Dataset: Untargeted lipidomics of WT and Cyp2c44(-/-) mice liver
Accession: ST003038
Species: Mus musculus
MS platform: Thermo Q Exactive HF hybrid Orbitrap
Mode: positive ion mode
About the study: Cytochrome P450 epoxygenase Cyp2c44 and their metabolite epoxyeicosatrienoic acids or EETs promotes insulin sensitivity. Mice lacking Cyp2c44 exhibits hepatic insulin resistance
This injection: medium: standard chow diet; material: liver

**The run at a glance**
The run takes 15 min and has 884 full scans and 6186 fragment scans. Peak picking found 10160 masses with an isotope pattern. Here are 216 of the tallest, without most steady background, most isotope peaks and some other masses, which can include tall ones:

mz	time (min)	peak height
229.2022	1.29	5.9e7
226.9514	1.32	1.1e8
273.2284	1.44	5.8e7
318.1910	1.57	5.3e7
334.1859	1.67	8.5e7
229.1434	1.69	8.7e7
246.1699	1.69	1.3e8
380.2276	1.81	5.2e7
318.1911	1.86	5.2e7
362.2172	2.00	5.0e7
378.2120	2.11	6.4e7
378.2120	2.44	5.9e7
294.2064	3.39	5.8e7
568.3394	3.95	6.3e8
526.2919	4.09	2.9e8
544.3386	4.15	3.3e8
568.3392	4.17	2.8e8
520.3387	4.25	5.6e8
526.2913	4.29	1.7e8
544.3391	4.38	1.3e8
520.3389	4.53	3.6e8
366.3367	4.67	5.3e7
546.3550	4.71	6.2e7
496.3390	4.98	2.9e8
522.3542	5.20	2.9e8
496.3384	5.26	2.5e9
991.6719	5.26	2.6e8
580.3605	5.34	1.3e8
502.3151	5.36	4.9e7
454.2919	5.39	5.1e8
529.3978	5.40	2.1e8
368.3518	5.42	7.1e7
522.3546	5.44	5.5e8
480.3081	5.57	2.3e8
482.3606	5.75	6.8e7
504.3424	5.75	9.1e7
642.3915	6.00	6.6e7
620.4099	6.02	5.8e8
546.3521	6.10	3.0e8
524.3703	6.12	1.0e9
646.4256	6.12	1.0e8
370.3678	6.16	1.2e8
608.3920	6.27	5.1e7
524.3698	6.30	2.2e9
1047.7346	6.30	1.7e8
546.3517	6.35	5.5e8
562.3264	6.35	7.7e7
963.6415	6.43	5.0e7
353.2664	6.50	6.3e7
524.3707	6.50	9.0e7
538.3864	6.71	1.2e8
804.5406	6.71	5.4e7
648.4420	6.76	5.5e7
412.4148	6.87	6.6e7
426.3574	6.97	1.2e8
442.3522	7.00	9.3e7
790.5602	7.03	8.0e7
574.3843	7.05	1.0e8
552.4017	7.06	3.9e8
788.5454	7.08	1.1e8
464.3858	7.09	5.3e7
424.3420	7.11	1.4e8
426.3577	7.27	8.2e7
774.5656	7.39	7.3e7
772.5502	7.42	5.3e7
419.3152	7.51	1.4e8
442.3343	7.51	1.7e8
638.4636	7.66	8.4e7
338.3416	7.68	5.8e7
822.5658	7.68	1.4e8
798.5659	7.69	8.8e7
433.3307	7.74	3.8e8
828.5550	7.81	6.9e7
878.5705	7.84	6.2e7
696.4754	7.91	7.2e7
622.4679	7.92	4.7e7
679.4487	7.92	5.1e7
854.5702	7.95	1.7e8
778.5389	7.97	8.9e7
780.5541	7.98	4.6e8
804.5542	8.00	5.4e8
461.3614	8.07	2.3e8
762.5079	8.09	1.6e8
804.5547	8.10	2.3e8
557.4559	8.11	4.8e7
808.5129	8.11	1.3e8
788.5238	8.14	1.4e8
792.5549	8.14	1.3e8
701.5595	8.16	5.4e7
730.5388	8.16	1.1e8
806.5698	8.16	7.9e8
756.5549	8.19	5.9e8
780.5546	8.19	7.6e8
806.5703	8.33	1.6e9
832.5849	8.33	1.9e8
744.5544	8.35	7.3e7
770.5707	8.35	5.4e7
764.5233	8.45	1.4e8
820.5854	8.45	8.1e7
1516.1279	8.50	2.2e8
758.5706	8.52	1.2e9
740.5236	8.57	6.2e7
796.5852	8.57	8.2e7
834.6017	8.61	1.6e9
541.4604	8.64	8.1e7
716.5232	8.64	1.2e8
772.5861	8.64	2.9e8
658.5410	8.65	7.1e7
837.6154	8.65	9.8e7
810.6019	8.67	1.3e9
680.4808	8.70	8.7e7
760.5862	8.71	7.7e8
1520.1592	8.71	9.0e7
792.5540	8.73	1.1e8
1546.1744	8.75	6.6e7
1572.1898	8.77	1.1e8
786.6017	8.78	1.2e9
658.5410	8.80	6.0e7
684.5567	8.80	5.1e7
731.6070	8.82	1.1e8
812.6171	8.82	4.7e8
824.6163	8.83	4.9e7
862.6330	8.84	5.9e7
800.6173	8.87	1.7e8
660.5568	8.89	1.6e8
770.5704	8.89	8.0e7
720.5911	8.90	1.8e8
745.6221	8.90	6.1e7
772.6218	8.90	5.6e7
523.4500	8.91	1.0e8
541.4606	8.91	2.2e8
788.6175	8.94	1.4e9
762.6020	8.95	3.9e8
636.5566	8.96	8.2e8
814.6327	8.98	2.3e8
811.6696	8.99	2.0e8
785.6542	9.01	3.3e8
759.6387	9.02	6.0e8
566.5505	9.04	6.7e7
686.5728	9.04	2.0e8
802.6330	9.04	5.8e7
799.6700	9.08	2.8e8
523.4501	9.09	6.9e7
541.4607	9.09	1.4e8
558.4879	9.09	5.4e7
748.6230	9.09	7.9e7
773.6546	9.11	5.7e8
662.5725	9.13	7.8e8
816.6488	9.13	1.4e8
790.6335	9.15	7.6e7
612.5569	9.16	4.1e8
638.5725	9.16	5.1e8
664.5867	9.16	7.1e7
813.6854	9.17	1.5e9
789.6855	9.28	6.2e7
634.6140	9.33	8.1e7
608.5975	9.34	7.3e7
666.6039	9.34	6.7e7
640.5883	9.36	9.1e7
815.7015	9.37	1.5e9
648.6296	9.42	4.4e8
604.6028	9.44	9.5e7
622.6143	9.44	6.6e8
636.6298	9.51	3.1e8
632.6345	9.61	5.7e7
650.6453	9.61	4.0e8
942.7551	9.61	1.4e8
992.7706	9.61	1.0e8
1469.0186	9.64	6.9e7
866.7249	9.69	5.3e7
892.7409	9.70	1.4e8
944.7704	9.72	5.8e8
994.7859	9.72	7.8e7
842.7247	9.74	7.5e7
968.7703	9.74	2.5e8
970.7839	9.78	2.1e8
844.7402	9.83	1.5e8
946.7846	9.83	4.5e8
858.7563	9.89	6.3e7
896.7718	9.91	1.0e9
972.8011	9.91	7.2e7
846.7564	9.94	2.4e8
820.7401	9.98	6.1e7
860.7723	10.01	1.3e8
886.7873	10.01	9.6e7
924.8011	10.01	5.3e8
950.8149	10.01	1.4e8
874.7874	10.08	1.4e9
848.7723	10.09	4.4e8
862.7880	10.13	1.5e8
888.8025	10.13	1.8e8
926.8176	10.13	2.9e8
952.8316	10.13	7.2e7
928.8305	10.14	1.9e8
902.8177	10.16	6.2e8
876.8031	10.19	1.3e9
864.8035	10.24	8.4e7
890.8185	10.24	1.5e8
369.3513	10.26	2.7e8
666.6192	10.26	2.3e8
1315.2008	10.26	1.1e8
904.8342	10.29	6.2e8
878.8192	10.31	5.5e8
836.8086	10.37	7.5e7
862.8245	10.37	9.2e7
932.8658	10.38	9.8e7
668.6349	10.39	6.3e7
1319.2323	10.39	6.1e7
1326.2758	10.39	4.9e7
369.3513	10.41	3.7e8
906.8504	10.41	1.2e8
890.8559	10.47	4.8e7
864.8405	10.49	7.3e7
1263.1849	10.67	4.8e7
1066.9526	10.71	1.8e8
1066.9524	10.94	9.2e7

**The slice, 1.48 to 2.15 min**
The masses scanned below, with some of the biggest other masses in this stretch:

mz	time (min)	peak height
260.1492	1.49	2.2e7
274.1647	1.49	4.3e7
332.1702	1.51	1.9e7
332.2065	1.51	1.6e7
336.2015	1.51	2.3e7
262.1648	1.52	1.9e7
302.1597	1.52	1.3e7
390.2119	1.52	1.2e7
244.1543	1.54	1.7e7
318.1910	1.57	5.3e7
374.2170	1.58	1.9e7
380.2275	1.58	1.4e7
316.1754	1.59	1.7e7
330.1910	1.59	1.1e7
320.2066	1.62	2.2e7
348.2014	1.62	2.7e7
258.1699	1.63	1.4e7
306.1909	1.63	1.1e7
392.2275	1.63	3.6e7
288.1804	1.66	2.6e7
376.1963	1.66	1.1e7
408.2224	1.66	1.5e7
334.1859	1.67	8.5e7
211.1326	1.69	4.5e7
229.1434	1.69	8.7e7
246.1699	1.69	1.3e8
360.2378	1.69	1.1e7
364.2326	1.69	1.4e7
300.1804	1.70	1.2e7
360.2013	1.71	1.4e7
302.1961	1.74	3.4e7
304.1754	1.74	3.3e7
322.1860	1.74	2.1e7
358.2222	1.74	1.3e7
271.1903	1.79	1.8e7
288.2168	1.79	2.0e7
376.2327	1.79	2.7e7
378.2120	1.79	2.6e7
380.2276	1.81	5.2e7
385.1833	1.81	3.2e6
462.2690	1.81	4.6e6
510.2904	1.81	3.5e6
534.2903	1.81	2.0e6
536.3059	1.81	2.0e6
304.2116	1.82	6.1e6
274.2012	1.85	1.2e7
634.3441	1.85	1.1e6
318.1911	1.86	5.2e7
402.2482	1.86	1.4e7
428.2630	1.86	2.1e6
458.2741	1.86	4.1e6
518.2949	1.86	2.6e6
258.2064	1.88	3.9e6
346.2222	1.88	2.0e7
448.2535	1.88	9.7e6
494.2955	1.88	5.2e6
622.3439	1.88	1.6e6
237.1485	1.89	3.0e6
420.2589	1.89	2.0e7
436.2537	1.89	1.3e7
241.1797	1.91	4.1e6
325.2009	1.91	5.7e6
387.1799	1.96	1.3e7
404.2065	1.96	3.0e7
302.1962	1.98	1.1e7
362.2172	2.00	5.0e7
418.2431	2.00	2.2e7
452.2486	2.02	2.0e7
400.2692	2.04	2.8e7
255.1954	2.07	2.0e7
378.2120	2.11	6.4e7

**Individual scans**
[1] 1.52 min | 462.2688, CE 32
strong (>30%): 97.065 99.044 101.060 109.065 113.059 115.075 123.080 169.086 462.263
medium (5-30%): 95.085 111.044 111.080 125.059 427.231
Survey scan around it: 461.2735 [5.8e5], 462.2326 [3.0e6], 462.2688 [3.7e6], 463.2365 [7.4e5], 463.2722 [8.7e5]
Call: Precursor loses H2O + NH3 to 427.231. Tentative formulas, best first: C22H40NO9+ 0.74. The first would be C22H36O9 as [M+NH4]+. Under C22H40NO9+: assigned ions: 427.231 C22H35O8+, 169.086 C9H13O3+, 125.059 C7H9O2+, 115.075 C6H11O2+, 113.059 C6H9O2+, 111.080 C7H11O+, 111.044 C6H7O2+, 109.065 C7H9O+, 101.060 C5H9O2+, 99.044 C5H7O2+, 97.065 C6H9O+, 95.085 C7H11+.

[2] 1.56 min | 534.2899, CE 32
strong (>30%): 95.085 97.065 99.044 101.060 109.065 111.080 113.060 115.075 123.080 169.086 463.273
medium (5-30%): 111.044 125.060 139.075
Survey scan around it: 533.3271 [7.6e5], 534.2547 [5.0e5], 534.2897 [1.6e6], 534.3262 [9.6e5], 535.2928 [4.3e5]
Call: Low-mass fragments fit 95.085 C7H11+. Tentative formulas, best first: C25H44NO11+ 0.45.

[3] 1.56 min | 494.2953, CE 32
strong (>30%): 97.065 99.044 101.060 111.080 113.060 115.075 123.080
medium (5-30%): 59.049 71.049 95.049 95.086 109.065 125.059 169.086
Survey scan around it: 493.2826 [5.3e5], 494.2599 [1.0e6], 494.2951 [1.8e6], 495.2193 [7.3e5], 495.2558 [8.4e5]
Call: C23H44NO10+; most likely C23H40O10 as [M+NH4]+. No structure assigned. Estimated probability 0.82.
Peak assignments:
m/z 59.049 C3H7O+
m/z 71.049 C4H7O+
m/z 95.049 C6H7O+
m/z 95.086 C7H11+
m/z 97.065 C6H9O+
m/z 99.044 C5H7O2+
m/z 101.060 C5H9O2+
m/z 109.065 C7H9O+
m/z 111.080 C7H11O+
m/z 113.060 C6H9O2+
m/z 115.075 C6H11O2+
m/z 125.059 C7H9O2+
m/z 169.086 C9H13O3+

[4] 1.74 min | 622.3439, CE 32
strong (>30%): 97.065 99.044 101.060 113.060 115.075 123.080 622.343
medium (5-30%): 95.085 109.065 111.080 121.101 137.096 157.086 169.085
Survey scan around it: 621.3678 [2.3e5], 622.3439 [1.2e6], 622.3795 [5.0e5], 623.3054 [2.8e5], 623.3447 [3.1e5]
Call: Tentative composition C29H52NO13+. Estimated probability 0.81.
Peak assignments:
m/z 95.085 C7H11+
m/z 97.065 C6H9O+
m/z 99.044 C5H7O2+
m/z 101.060 C5H9O2+
m/z 109.065 C7H9O+
m/z 111.080 C7H11O+
m/z 113.060 C6H9O2+
m/z 115.075 C6H11O2+
m/z 137.096 C9H13O+
m/z 157.086 C8H13O3+
m/z 169.085 C9H13O3+
m/z 622.343 C29H52NO13+ precursor

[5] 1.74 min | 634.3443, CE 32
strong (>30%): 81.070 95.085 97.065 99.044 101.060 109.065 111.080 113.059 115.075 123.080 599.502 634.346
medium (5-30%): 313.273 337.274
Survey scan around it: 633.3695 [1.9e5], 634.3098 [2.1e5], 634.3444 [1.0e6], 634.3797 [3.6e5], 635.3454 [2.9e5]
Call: Low-mass fragments fit 95.085 C7H11+, 81.070 C6H9+. Tentative formulas, best first: C30H52NO13+ 0.16.

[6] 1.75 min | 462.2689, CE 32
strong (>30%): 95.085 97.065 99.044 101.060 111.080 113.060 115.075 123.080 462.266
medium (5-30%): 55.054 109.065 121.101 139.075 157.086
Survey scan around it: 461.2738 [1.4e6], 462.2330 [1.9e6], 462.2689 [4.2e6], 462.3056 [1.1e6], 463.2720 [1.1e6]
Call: Tentative formulas, best first: C22H40NO9+ 0.73. The first would be C22H36O9 as [M+NH4]+. Under C22H40NO9+: assigned product ions: 157.086 C8H13O3+, 139.075 C8H11O2+, 115.075 C6H11O2+, 113.060 C6H9O2+, 111.080 C7H11O+, 109.065 C7H9O+, 101.060 C5H9O2+, 99.044 C5H7O2+, 97.065 C6H9O+, 95.085 C7H11+, 55.054 C4H7+. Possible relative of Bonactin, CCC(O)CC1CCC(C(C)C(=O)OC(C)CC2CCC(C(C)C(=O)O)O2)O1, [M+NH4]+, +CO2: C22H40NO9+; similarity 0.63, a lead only.

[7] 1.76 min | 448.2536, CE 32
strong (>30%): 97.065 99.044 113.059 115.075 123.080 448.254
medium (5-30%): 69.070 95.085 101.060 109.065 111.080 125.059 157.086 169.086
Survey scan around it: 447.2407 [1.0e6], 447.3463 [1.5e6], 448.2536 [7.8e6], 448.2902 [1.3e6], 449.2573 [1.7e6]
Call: Tentative composition C21H38NO9+. Another ion of the same compound would help confirm this. Estimated probability 0.75.
Peak assignments:
m/z 69.070 C5H9+
m/z 95.085 C7H11+
m/z 97.065 C6H9O+
m/z 99.044 C5H7O2+
m/z 101.060 C5H9O2+
m/z 109.065 C7H9O+
m/z 111.080 C7H11O+
m/z 113.059 C6H9O2+
m/z 115.075 C6H11O2+
m/z 125.059 C7H9O2+
m/z 157.086 C8H13O3+
m/z 169.086 C9H13O3+
m/z 448.254 C21H38NO9+ precursor

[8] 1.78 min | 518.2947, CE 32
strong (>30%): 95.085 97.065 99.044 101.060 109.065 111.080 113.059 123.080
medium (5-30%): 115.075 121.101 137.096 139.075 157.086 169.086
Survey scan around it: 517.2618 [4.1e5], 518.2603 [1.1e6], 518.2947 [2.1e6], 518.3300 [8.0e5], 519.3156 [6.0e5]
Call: Low-mass fragments fit 157.086 C8H13O3+, 95.085 C7H11+.

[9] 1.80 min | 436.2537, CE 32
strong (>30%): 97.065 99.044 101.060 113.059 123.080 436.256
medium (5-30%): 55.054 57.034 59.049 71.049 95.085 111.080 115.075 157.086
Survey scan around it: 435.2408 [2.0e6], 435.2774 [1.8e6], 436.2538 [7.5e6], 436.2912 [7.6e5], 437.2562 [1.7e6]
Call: C20H38NO9+; most likely C20H34O9 as [M+NH4]+. No structure assigned. Estimated probability 0.85.
Peak assignments:
m/z 55.054 C4H7+
m/z 57.034 C3H5O+
m/z 59.049 C3H7O+
m/z 71.049 C4H7O+
m/z 95.085 C7H11+
m/z 97.065 C6H9O+
m/z 99.044 C5H7O2+
m/z 101.060 C5H9O2+
m/z 111.080 C7H11O+
m/z 113.059 C6H9O2+
m/z 115.075 C6H11O2+
m/z 157.086 C8H13O3+
m/z 436.256 C20H38NO9+ precursor

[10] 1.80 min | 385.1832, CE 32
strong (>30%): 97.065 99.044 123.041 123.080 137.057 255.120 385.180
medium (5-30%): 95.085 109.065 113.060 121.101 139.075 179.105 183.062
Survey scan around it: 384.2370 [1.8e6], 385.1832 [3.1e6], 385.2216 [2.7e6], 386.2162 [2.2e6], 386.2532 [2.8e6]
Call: C17H30NaO8+; most likely C17H30O8 as [M+Na]+. No structure assigned. Another ion of the same compound would help confirm this. Estimated probability 0.90. The spectrum may be mixed.
Peak assignments:
m/z 95.085 C7H11+
m/z 97.065 C6H9O+
m/z 99.044 C5H7O2+
m/z 109.065 C7H9O+
m/z 113.060 C6H9O2+
m/z 123.041 C5H8NaO2+
m/z 137.057 C6H10NaO2+
m/z 139.075 C8H11O2+
m/z 179.105 C9H16NaO2+
m/z 183.062 C7H12NaO4+
m/z 255.120 C11H20NaO5+
m/z 385.180 C17H30NaO8+ precursor

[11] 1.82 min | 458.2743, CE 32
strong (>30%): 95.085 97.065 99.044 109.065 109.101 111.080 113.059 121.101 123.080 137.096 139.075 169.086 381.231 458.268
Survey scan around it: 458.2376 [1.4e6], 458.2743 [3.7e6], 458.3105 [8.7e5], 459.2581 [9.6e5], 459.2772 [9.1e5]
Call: Tentative composition C23H40NO8+. Estimated probability 0.78.
Peak assignments:
m/z 95.085 C7H11+
m/z 97.065 C6H9O+
m/z 99.044 C5H7O2+
m/z 109.065 C7H9O+
m/z 109.101 C8H13+
m/z 111.080 C7H11O+
m/z 113.059 C6H9O2+
m/z 137.096 C9H13O+
m/z 139.075 C8H11O2+
m/z 169.086 C9H13O3+

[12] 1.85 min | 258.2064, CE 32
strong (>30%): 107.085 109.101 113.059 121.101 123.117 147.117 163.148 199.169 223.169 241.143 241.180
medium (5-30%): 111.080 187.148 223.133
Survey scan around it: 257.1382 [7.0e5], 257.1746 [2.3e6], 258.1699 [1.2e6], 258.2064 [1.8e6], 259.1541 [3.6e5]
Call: C14H28NO3+; most likely C14H24O3 as [M+NH4]+. No structure assigned. Estimated probability 0.84. The spectrum may be mixed.
Peak assignments:
m/z 107.085 C8H11+
m/z 109.101 C8H13+
m/z 111.080 C7H11O+
m/z 113.059 C6H9O2+
m/z 147.117 C11H15+
m/z 163.148 C12H19+
m/z 187.148 C14H19+
m/z 199.169 C12H23O2+ (loss of C2H5NO)
m/z 223.169 C14H23O2+ (loss of H2O + NH3)
m/z 241.180 C14H25O3+ (loss of NH3)

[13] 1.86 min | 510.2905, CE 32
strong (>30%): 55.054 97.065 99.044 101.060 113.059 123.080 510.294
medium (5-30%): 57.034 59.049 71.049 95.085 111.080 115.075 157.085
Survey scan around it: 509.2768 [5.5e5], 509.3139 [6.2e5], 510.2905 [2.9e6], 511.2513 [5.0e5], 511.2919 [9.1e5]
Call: Low-mass fragments fit 95.085 C7H11+, 59.049 C3H7O+, 57.034 C3H5O+, 55.054 C4H7+. Tentative formulas, best first: C23H44NO11+ 0.34; C27H44NO6S+ 0.21.

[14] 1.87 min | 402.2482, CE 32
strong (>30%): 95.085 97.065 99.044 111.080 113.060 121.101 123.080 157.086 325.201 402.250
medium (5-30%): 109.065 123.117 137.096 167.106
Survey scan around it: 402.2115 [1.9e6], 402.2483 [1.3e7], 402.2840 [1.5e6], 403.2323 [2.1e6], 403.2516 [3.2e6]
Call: Tentative composition C20H36NO7+. Estimated probability 0.80.
Peak assignments:
m/z 95.085 C7H11+
m/z 97.065 C6H9O+
m/z 99.044 C5H7O2+
m/z 109.065 C7H9O+
m/z 111.080 C7H11O+
m/z 113.060 C6H9O2+
m/z 137.096 C9H13O+
m/z 157.086 C8H13O3+
m/z 167.106 C10H15O2+
m/z 325.201 C18H29O5+ (loss of C2H7NO2)
m/z 402.250 C20H36NO7+ precursor

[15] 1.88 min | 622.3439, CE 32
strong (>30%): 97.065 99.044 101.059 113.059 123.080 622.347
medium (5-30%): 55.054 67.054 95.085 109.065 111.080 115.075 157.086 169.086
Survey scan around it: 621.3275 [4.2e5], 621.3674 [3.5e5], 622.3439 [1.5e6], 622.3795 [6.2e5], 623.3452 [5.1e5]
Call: Tentative composition C29H52NO13+. Estimated probability 0.81.
Peak assignments:
m/z 55.054 C4H7+
m/z 67.054 C5H7+
m/z 95.085 C7H11+
m/z 97.065 C6H9O+
m/z 99.044 C5H7O2+
m/z 101.059 C5H9O2+
m/z 109.065 C7H9O+
m/z 111.080 C7H11O+
m/z 113.059 C6H9O2+
m/z 115.075 C6H11O2+
m/z 157.086 C8H13O3+
m/z 169.086 C9H13O3+
m/z 622.347 C29H52NO13+ precursor

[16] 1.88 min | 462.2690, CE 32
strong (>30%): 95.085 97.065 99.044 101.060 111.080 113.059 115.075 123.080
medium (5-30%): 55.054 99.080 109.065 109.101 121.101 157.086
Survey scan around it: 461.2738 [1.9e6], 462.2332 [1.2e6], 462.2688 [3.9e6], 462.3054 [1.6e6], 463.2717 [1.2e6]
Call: Tentative formulas, best first: C22H40NO9+ 0.50. The first would be C22H36O9 as [M+NH4]+. Under C22H40NO9+: assigned product ions: 157.086 C8H13O3+, 115.075 C6H11O2+, 113.059 C6H9O2+, 111.080 C7H11O+, 109.101 C8H13+, 109.065 C7H9O+, 101.060 C5H9O2+, 99.080 C6H11O+, 99.044 C5H7O2+, 97.065 C6H9O+, 95.085 C7H11+, 55.054 C4H7+. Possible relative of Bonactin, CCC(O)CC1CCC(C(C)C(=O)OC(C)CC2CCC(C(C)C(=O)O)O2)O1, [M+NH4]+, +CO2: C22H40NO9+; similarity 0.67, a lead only.

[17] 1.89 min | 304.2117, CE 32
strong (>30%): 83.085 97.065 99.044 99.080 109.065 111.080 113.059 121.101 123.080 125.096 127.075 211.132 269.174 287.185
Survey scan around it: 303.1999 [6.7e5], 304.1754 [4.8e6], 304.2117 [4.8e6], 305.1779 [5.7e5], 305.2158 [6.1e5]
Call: C15H30NO5+; most likely C15H26O5 as [M+NH4]+. No structure assigned. Estimated probability 0.84. The spectrum may be mixed.
Peak assignments:
m/z 83.085 C6H11+
m/z 97.065 C6H9O+
m/z 99.044 C5H7O2+
m/z 99.080 C6H11O+
m/z 109.065 C7H9O+
m/z 111.080 C7H11O+
m/z 113.059 C6H9O2+
m/z 125.096 C8H13O+
m/z 127.075 C7H11O2+
m/z 211.132 C12H19O3+
m/z 269.174 C15H25O4+ (loss of H2O + NH3)
m/z 287.185 C15H27O5+ (loss of NH3)

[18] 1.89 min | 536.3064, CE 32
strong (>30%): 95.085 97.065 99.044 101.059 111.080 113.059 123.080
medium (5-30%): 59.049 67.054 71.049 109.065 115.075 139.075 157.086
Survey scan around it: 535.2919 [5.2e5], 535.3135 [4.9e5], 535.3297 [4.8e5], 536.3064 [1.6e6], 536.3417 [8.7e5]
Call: Tentative formulas, best first: C25H46NO11+ 0.58. Under C25H46NO11+: assigned ions: 157.086 C8H13O3+, 139.075 C8H11O2+, 115.075 C6H11O2+, 113.059 C6H9O2+, 111.080 C7H11O+, 109.065 C7H9O+, 101.059 C5H9O2+, 99.044 C5H7O2+, 97.065 C6H9O+, 95.085 C7H11+, 71.049 C4H7O+, 67.054 C5H7+, 59.049 C3H7O+.

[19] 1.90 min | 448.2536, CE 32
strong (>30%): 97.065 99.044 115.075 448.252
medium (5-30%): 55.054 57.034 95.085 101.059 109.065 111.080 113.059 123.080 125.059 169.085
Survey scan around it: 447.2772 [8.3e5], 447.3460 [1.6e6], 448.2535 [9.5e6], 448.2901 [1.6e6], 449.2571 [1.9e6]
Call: Tentative composition C21H38NO9+. Another ion of the same compound would help confirm this. Estimated probability 0.80.
Peak assignments:
m/z 55.054 C4H7+
m/z 57.034 C3H5O+
m/z 95.085 C7H11+
m/z 97.065 C6H9O+
m/z 99.044 C5H7O2+
m/z 101.059 C5H9O2+
m/z 109.065 C7H9O+
m/z 111.080 C7H11O+
m/z 113.059 C6H9O2+
m/z 115.075 C6H11O2+
m/z 125.059 C7H9O2+
m/z 169.085 C9H13O3+
m/z 448.252 C21H38NO9+ precursor

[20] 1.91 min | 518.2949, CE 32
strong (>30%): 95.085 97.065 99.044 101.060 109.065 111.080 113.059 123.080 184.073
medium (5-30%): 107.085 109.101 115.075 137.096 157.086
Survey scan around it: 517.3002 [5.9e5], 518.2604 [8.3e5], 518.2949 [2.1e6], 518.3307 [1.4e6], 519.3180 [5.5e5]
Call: Low-mass fragments fit 109.101 C8H13+, 107.085 C8H11+, 95.085 C7H11+. The spectrum may be mixed.

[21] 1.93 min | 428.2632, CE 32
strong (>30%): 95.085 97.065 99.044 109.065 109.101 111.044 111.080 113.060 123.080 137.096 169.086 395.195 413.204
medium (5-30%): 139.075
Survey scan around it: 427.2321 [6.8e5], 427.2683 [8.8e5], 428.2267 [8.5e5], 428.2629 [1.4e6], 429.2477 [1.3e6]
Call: Tentative composition C22H38NO7+. Estimated probability 0.81.
Peak assignments:
m/z 95.085 C7H11+
m/z 97.065 C6H9O+
m/z 99.044 C5H7O2+
m/z 109.065 C7H9O+
m/z 109.101 C8H13+
m/z 111.044 C6H7O2+
m/z 111.080 C7H11O+
m/z 113.060 C6H9O2+
m/z 137.096 C9H13O+
m/z 139.075 C8H11O2+
m/z 169.086 C9H13O3+

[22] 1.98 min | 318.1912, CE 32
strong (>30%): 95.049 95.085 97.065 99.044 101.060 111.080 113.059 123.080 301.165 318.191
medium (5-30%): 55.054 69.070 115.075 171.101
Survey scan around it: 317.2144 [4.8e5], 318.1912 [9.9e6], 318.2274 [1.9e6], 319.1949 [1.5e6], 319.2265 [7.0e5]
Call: The ion is C15H28NO6+. Estimated probability 0.96.
Peak assignments:
m/z 55.054 C4H7+
m/z 69.070 C5H9+
m/z 95.049 C6H7O+
m/z 95.085 C7H11+
m/z 97.065 C6H9O+
m/z 99.044 C5H7O2+
m/z 101.060 C5H9O2+
m/z 111.080 C7H11O+
m/z 113.059 C6H9O2+
m/z 115.075 C6H11O2+
m/z 171.101 C9H15O3+
m/z 301.165 C15H25O6+ (loss of NH3)
m/z 318.191 C15H28NO6+ precursor

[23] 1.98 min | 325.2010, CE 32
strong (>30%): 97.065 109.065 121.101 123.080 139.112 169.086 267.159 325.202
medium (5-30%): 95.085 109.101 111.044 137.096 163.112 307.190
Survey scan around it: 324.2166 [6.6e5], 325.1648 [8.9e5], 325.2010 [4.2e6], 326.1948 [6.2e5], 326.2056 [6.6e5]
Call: Appears at about the same time as scan 14, whose fragments include this mass, so it may be a piece formed before the scan. Without that clue: The ion is C18H29O5+. Estimated probability 0.99.
Peak assignments:
m/z 95.085 C7H11+
m/z 97.065 C6H9O+
m/z 109.065 C7H9O+
m/z 109.101 C8H13+
m/z 111.044 C6H7O2+
m/z 137.096 C9H13O+
m/z 139.112 C9H15O+
m/z 163.112 C11H15O+
m/z 169.086 C9H13O3+
m/z 267.159 C15H23O4+ (loss of C3H6O)
m/z 307.190 C18H27O4+ (loss of H2O)
m/z 325.202 C18H29O5+ precursor

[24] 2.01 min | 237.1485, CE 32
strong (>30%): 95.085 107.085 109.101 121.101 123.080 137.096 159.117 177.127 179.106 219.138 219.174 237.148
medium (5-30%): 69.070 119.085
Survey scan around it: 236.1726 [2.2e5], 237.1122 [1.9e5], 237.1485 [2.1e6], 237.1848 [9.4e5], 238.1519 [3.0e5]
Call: C14H21O3+; most likely C14H20O3 as [M+H]+. No structure assigned. Estimated probability 0.80.
Chance of each structure for C14H20O3 [M+H]+:
CC(=O)C=C(C)C12OOC(C=C1C)CC2(C)C 0.16
none of these 0.84
Peak assignments:
m/z 69.070 C5H9+
m/z 95.085 C7H11+
m/z 107.085 C8H11+
m/z 109.101 C8H13+
m/z 119.085 C9H11+
m/z 137.096 C9H13O+
m/z 159.117 C12H15+ (loss of C2H6O3)
m/z 177.127 C12H17O+ (loss of C2H4O2)
m/z 179.106 C11H15O2+ (loss of C3H6O)
m/z 219.138 C14H19O2+ (loss of H2O)
m/z 237.148 C14H21O3+ precursor

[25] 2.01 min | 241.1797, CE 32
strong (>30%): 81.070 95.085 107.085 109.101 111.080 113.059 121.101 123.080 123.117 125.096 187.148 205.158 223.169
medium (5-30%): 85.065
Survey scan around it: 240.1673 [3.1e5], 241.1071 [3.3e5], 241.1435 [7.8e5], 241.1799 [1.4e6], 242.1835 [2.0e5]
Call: Appears at about the same time as scan 12, and together they fit one molecule, C14H24O3, as [M+NH4]+ there and [M+H]+ here. So this ion is probably C14H25O3+.
Peak assignments:
m/z 81.070 C6H9+
m/z 85.065 C5H9O+
m/z 95.085 C7H11+
m/z 107.085 C8H11+
m/z 109.101 C8H13+
m/z 111.080 C7H11O+
m/z 113.059 C6H9O2+
m/z 125.096 C8H13O+
m/z 187.148 C14H19+ (loss of 3 H2O)
m/z 205.158 C14H21O+ (loss of 2 H2O)
m/z 223.169 C14H23O2+ (loss of H2O)

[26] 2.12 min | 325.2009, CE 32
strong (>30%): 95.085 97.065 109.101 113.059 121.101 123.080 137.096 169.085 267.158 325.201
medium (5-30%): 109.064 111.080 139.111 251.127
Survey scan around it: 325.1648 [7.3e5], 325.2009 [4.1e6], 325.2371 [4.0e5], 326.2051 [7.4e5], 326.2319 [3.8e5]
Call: This mass peaks at the same time as that of scan 14, which has this ion among its fragments, so it may be a piece formed before the scan. Going by this scan only: The ion is C18H29O5+. Estimated probability 0.99.
Peak assignments:
m/z 95.085 C7H11+
m/z 97.065 C6H9O+
m/z 109.064 C7H9O+
m/z 109.101 C8H13+
m/z 111.080 C7H11O+
m/z 113.059 C6H9O2+
m/z 137.096 C9H13O+
m/z 139.111 C9H15O+
m/z 169.085 C9H13O3+
m/z 251.127 C14H19O4+ (loss of C4H10O)
m/z 267.158 C15H23O4+ (loss of C3H6O)
m/z 325.201 C18H29O5+ precursor

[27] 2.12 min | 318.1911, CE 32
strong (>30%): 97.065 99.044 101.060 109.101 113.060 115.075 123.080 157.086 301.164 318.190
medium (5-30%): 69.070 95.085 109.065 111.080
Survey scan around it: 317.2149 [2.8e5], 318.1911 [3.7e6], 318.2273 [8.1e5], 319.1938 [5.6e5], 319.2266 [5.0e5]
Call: The ion is C15H28NO6+. Estimated probability 0.97.
Peak assignments:
m/z 69.070 C5H9+
m/z 95.085 C7H11+
m/z 97.065 C6H9O+
m/z 99.044 C5H7O2+
m/z 101.060 C5H9O2+
m/z 109.065 C7H9O+
m/z 109.101 C8H13+
m/z 111.080 C7H11O+
m/z 113.060 C6H9O2+
m/z 115.075 C6H11O2+
m/z 157.086 C8H13O3+
m/z 301.164 C15H25O6+ (loss of NH3)
m/z 318.190 C15H28NO6+ precursor

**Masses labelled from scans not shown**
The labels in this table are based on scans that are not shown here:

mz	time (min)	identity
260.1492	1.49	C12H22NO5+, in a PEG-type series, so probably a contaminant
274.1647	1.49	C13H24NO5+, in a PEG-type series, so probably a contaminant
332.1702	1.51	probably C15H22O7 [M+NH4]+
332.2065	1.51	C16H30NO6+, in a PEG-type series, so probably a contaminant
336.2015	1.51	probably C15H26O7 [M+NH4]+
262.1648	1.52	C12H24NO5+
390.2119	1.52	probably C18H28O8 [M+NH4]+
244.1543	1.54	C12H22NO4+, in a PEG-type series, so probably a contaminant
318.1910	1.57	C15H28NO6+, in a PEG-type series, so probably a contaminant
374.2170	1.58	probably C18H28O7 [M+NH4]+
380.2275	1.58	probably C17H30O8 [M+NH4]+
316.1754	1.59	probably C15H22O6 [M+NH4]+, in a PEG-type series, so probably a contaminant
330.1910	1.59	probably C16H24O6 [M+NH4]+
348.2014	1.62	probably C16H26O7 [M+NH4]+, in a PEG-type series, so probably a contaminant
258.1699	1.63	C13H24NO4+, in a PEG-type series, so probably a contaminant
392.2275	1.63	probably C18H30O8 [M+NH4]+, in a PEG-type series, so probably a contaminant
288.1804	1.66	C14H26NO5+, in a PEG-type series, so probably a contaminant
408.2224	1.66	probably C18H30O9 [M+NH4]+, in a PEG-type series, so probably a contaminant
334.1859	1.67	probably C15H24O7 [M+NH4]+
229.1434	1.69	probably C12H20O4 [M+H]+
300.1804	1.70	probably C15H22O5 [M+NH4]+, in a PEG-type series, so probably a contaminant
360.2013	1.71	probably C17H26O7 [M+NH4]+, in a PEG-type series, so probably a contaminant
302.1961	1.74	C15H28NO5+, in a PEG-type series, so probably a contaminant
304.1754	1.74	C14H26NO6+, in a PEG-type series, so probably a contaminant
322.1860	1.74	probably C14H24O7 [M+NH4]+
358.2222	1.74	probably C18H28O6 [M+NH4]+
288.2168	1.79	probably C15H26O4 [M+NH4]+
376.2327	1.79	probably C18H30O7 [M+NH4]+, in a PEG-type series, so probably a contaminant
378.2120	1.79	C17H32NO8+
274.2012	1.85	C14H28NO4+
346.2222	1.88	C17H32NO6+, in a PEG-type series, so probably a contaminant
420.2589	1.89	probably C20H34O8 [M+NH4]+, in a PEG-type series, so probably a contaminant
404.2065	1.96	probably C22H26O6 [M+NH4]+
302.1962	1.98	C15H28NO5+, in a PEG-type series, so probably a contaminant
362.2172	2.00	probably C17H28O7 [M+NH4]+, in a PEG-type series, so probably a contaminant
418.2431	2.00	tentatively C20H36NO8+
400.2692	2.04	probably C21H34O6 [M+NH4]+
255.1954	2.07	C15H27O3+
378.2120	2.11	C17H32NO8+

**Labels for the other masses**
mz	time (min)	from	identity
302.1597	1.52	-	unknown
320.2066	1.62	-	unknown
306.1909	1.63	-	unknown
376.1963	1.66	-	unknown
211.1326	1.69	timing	probably [M+H-H2O]+ of the molecule that gives 229.1434 (C12H20O4)
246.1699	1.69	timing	probably [M+NH4]+ of the molecule that gives 229.1434 (C12H20O4)
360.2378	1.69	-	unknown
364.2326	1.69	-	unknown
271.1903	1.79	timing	probably [M+H]+ of the molecule that gives 288.2168 (C15H26O4)
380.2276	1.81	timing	probably [M+NH4]+ of the molecule that gives 385.1833 (C17H30O8)
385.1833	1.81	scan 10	probably C17H30O8 [M+Na]+ (the spectrum may be mixed)
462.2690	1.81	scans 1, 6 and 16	unknown
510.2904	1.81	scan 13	unknown
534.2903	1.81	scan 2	unknown
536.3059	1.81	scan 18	unknown
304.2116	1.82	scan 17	probably C15H26O5 [M+NH4]+ (the spectrum may be mixed)
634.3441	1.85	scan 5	unknown
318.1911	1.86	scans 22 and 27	C15H28NO6+, in a PEG-type series, so probably a contaminant
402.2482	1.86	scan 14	tentatively C20H36NO7+
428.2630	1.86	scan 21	tentatively C22H38NO7+
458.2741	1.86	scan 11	tentatively C23H40NO8+
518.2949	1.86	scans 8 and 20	unknown
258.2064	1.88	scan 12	probably C14H24O3 [M+NH4]+ (the spectrum may be mixed)
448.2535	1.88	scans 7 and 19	tentatively C21H38NO9+, in a PEG-type series, so probably a contaminant
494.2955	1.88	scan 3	probably C23H40O10 [M+NH4]+, in a PEG-type series, so probably a contaminant
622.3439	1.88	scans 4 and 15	tentatively C29H52NO13+
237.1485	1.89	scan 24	probably C14H20O3 [M+H]+
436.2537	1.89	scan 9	probably C20H34O9 [M+NH4]+, in a PEG-type series, so probably a contaminant
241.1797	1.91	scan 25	C14H25O3+
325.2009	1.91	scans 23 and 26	C18H29O5+
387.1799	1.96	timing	probably [M+H]+ of the molecule that gives 404.2065 (C22H26O6)
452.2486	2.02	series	probably an ethoxylated polymer, one of a series 44.026 Da apart in neutral mass

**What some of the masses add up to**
- At 1.69 min, 3 masses probably come from one molecule, C12H20O4: 229.1434 [M+H]+, 246.1699 [M+NH4]+ and 211.1326 [M+H-H2O]+.
- At 1.79 min, 2 masses probably come from one molecule, C15H26O4: 288.2168 [M+NH4]+ and 271.1903 [M+H]+.
- At 1.81 min, 2 masses probably come from one molecule, C17H30O8: 385.1833 [M+Na]+ and 380.2276 [M+NH4]+.
- At 1.96 min, 2 masses probably come from one molecule, C22H26O6: 404.2065 [M+NH4]+ and 387.1799 [M+H]+.